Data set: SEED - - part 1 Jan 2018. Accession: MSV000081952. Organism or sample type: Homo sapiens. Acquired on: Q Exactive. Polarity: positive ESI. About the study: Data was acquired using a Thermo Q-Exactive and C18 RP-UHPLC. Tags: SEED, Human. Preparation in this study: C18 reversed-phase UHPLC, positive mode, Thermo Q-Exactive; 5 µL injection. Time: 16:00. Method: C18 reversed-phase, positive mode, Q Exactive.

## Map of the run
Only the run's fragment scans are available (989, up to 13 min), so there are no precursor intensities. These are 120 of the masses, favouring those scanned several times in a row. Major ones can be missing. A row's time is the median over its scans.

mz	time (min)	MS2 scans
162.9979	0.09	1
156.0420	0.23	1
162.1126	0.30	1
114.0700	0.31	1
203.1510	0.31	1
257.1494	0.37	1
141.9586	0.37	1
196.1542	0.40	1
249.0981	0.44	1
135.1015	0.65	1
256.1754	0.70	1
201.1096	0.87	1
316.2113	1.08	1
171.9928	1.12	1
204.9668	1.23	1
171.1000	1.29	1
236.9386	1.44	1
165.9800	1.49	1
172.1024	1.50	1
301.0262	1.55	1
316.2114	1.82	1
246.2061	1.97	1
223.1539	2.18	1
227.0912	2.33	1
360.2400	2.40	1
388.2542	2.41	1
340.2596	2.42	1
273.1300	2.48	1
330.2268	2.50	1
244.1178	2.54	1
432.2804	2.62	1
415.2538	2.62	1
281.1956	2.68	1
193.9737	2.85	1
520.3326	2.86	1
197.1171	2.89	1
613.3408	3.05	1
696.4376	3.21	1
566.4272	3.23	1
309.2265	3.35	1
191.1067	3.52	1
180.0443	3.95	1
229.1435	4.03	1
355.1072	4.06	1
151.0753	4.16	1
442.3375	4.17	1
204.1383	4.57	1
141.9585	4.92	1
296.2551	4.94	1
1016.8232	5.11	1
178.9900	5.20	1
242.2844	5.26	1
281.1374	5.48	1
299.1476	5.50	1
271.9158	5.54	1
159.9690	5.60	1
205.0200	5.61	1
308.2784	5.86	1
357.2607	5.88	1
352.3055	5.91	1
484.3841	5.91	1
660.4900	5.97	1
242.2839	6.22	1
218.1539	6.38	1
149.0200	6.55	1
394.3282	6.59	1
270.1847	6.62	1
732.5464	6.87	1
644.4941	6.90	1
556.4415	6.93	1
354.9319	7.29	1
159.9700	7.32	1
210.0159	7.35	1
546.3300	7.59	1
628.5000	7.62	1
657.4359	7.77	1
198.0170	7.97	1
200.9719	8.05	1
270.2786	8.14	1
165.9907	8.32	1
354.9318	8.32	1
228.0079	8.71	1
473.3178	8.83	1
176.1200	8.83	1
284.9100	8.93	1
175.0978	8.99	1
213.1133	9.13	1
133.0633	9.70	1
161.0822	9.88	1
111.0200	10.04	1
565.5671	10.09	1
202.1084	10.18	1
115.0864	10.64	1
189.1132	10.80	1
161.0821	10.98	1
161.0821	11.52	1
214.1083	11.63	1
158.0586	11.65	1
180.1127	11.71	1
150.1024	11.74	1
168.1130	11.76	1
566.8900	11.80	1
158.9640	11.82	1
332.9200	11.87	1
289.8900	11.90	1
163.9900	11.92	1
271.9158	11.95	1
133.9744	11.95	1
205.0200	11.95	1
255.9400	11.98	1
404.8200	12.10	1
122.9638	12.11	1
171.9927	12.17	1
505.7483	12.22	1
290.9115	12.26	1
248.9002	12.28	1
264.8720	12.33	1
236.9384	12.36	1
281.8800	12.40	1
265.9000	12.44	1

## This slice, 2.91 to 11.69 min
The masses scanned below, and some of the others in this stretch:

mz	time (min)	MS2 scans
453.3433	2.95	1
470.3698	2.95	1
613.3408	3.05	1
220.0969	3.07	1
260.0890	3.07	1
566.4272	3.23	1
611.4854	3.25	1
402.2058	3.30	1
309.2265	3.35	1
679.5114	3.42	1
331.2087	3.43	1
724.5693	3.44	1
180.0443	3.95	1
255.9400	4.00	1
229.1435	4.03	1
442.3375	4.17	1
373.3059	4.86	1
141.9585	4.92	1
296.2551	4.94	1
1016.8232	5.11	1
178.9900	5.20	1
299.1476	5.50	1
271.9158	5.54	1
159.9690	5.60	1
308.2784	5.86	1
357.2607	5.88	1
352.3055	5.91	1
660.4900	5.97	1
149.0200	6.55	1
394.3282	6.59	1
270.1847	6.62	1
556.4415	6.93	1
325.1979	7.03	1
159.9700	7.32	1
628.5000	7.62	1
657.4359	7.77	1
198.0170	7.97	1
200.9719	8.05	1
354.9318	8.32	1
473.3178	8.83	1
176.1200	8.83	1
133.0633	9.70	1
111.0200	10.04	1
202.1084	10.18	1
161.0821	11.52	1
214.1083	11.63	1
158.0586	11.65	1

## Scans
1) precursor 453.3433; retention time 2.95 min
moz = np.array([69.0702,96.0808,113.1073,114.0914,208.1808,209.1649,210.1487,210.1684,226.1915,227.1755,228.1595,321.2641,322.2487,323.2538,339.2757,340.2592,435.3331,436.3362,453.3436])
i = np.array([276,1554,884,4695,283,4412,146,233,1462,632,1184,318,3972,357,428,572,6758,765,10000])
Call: The ion is C24H45N4O4+. (p = 0.99)

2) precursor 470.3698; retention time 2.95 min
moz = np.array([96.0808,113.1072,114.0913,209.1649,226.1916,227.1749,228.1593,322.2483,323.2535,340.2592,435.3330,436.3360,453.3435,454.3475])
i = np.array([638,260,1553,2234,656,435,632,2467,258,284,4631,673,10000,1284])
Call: Mass differences fit NH3 to 453.3435, H2O + NH3 to 435.3330. Assigned ions: 453.3435 C24H45N4O4+, 435.3330 C24H43N4O3+, 322.2483 C18H32N3O2+, 226.1916 C12H24N3O+, 209.1649 C12H21N2O+, 114.0913 C6H12NO+. [M+NH4]+ of C24H44N4O4; best candidate, uncertain: O=C1CCCCCNC(=O)CCCCCNC(=O)CCCCCNC(=O)CCCCCN1. (p = 0.63).
Candidates for C24H44N4O4 [M+NH4]+, with the chance of each: O=C1CCCCCNC(=O)CCCCCNC(=O)CCCCCNC(=O)CCCCCN1: 63%; something else: 37%

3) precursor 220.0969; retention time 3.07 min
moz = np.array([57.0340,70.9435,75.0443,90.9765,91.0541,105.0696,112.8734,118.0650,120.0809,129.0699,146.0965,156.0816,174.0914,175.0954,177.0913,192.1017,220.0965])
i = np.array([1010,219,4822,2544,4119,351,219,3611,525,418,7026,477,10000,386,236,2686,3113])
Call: Peaks explained: 192.1017 C11H14NO2+, 174.0914 C11H12NO+, 146.0965 C10H12N+, 118.0650 C8H8N+, 91.0541 C7H7+, 75.0443 C3H7O2+. The ion is C12H14NO3+. (p = 1.00)

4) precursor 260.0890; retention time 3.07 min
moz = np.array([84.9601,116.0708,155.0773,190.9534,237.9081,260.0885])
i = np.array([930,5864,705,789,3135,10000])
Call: Best ion formula, uncertain: C12H15NNaO4+. (p = 0.52)

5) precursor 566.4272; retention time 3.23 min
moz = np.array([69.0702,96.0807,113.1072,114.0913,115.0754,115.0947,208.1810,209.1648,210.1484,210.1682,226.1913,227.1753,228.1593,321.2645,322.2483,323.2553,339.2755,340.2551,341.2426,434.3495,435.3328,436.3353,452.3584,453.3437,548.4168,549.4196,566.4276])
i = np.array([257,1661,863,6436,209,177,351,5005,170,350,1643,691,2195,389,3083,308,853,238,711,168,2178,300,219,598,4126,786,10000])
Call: Mass differences fit H2O to 548.4168. Peaks explained: 209.1648 C12H21N2O+, 114.0913 C6H12NO+. [M+H]+ of C30H55N5O5; best candidate, uncertain: O=C1CCCCCNC(=O)CCCCCNC(=O)CCCCCNC(=O)CCCCCNC(=O)CCCCCN1. (p = 0.58).
Candidates for C30H55N5O5 [M+H]+, with the chance of each: O=C1CCCCCNC(=O)CCCCCNC(=O)CCCCCNC(=O)CCCCCNC(=O)CCCCCN1: 58%; something else: 42%

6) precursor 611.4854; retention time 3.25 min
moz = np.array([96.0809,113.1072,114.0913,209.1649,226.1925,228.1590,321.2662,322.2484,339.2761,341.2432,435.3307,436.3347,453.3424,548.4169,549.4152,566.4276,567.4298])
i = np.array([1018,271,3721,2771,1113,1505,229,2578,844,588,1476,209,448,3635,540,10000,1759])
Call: Mass differences fit C2H7N to 566.4276.

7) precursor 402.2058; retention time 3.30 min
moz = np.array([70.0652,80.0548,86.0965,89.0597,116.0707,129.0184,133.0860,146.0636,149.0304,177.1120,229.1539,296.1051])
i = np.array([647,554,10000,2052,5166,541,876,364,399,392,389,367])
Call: Assigned ions: 116.0707 C5H10NO2+, 86.0965 C5H12N+. C18H32N3O5S+; most likely C18H31N3O5S as [M+H]+. No structure assigned. (p = 0.93). Likely class: Carboxylic acids and derivatives.
Candidates for C18H31N3O5S [M+H]+, with the chance of each: CCC(C)C(NC(=O)C(CCSC)NC(C)=O)C(=O)N1CCCC1C(=O)O (in silico): 20%; CSCCC(NC(C)=O)C(=O)NC(CC(C)C)C(=O)N1CCCC1C(=O)O (in silico): 3%; something else: 77%

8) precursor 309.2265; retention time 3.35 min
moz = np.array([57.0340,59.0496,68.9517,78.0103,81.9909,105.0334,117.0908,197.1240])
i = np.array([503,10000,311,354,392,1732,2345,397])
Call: C15H33O6+; most likely C15H32O6 as [M+H]+. No structure assigned. (p = 0.98).
Candidates for C15H32O6 [M+H]+, with the chance of each: PPG (5), CC(O)COC(C)COC(C)COC(C)COC(C)CO: 28%; CC(O)COCC(C)OC(C)COCC(C)OC(C)CO: 8%; CC(O)COC(C)COCC(C)OCC(C)OCC(C)O: 4%; OCCCOCCCOCCCOCCCOCCCO: 3%; something else: 57%

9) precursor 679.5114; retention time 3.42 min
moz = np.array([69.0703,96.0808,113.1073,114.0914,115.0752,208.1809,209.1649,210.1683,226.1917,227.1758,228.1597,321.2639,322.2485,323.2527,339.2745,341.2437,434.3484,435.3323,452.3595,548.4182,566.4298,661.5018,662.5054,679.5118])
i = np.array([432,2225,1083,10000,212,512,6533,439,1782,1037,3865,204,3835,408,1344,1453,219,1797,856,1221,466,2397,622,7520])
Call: Mass differences fit H2O to 661.5018. Candidate ion formulas, none certain: C35H71N2O10+, score 0.57. The first would be C35H70N2O10 as [M+H]+. Under C35H71N2O10+: fragment formulas: 661.5018 C35H69N2O9+, 435.3323 C23H47O7+, 228.1597 C12H22NO3+, 209.1649 C12H21N2O+, 114.0914 C6H12NO+, 96.0808 C6H10N+.

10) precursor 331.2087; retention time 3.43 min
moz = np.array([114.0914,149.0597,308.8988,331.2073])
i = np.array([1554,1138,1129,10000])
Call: Comes out with scan 8, and together they fit one molecule, C15H32O6, as [M+H]+ there and [M+Na]+ here. So this ion is probably C15H32NaO6+.

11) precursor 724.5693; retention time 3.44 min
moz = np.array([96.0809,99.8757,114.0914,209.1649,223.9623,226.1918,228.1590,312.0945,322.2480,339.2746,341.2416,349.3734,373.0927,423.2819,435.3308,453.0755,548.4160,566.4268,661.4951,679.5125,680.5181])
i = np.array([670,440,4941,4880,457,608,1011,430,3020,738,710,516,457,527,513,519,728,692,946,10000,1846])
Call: Mass differences fit C2H7N to 679.5125.

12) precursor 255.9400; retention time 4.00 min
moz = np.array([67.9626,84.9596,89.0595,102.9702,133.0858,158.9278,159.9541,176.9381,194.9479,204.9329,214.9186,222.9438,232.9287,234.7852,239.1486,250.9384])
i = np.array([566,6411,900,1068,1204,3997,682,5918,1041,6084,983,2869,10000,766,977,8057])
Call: Reads as inorganic or metal-containing ion. (p = 0.80)

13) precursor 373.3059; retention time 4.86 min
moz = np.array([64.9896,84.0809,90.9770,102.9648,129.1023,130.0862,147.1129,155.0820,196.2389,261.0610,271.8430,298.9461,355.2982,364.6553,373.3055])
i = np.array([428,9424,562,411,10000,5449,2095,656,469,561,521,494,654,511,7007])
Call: C20H41N2O4+; most likely C20H40N2O4 as [M+H]+. No structure assigned. (p = 0.98). Likely class: Carboxylic acids and derivatives.
Candidates for C20H40N2O4 [M+H]+, with the chance of each: 3-hydroxytetradecanoyl lysine, CCCCCCCCCCCC(O)CC(=O)NC(CCCCN)C(=O)O (in silico): 12%; something else: 88%

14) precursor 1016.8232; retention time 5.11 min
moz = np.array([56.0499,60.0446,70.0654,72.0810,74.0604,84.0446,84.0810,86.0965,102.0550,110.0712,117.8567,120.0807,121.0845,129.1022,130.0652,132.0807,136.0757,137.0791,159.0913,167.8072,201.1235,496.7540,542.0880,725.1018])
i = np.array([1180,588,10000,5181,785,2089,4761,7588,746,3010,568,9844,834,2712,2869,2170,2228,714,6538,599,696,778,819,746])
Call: Unknown.

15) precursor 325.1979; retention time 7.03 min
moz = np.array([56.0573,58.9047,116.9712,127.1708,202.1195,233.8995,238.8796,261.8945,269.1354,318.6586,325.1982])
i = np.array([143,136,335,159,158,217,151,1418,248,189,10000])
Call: Mass differences fit C4H8 to 269.1354. The ion is C16H30NaO5+. Another ion of the same compound would help confirm this.

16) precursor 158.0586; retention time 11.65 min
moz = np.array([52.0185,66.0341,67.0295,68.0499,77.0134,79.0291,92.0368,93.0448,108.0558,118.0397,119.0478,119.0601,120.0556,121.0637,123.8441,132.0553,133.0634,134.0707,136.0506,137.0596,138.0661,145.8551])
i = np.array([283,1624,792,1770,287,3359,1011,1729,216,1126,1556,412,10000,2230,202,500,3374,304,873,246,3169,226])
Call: No annotation.

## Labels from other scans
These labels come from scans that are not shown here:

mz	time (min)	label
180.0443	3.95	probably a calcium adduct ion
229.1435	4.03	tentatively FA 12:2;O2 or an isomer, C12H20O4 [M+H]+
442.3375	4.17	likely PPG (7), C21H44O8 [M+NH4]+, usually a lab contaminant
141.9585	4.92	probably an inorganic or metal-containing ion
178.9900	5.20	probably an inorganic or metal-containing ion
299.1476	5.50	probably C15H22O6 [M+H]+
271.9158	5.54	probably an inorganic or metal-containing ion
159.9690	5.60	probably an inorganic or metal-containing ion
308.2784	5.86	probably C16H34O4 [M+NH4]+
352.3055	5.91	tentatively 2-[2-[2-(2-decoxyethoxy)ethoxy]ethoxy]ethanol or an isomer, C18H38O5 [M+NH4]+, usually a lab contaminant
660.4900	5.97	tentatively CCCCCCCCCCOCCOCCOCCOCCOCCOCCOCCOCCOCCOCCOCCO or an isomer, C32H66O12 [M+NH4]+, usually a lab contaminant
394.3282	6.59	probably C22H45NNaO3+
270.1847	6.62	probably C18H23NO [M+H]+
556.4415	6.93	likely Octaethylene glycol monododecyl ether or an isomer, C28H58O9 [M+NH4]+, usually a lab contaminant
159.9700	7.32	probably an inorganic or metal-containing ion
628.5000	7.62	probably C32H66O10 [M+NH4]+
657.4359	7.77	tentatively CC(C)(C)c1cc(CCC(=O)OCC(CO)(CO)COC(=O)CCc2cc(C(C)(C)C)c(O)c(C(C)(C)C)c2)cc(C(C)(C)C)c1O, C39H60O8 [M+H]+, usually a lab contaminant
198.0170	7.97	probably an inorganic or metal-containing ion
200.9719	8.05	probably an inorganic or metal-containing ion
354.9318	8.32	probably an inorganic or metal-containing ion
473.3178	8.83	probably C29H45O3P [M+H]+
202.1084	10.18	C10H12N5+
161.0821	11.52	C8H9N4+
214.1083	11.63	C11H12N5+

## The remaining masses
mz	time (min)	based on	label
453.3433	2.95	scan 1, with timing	probably [M+H]+ of the molecule that gives 470.3698 (tentatively O=C1CCCCCNC(=O)CCCCCNC(=O)CCCCCNC(=O)CCCCCN1), usually a lab contaminant
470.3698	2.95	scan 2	tentatively O=C1CCCCCNC(=O)CCCCCNC(=O)CCCCCNC(=O)CCCCCN1, C24H44N4O4 [M+NH4]+, usually a lab contaminant
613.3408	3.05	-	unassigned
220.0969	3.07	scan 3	C12H14NO3+
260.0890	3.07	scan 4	tentatively C12H15NNaO4+
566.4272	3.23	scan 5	tentatively O=C1CCCCCNC(=O)CCCCCNC(=O)CCCCCNC(=O)CCCCCNC(=O)CCCCCN1, C30H55N5O5 [M+H]+, usually a lab contaminant
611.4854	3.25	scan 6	unassigned
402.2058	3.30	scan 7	probably C18H31N3O5S [M+H]+
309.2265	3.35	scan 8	probably C15H32O6 [M+H]+
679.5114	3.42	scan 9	unassigned
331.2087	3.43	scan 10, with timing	probably [M+Na]+ of the molecule that gives 309.2265 (C15H32O6)
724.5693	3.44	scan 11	unassigned
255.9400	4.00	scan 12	probably an inorganic or metal-containing ion
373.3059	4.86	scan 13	probably C20H40N2O4 [M+H]+
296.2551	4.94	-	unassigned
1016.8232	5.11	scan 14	unassigned
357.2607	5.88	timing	probably [M+Na]+ of the molecule that gives 352.3055 (C18H38O5), usually a lab contaminant
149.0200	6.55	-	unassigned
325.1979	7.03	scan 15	probably C16H30NaO5+
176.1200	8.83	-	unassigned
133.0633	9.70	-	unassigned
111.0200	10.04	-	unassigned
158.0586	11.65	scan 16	unassigned

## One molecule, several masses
- At 2.95 min, 2 masses probably come from one molecule, tentatively O=C1CCCCCNC(=O)CCCCCNC(=O)CCCCCNC(=O)CCCCCN1 (C24H44N4O4), usually a lab contaminant: 470.3698 [M+NH4]+ and 453.3433 [M+H]+.
- At 3.35 min, 2 masses probably come from one molecule, C15H32O6: 309.2265 [M+H]+ and 331.2087 [M+Na]+.
- At 5.91 min, 2 masses probably come from one molecule, tentatively 2-[2-[2-(2-decoxyethoxy)ethoxy]ethoxy]ethanol or an isomer (C18H38O5), usually a lab contaminant: 352.3055 [M+NH4]+ and 357.2607 [M+Na]+.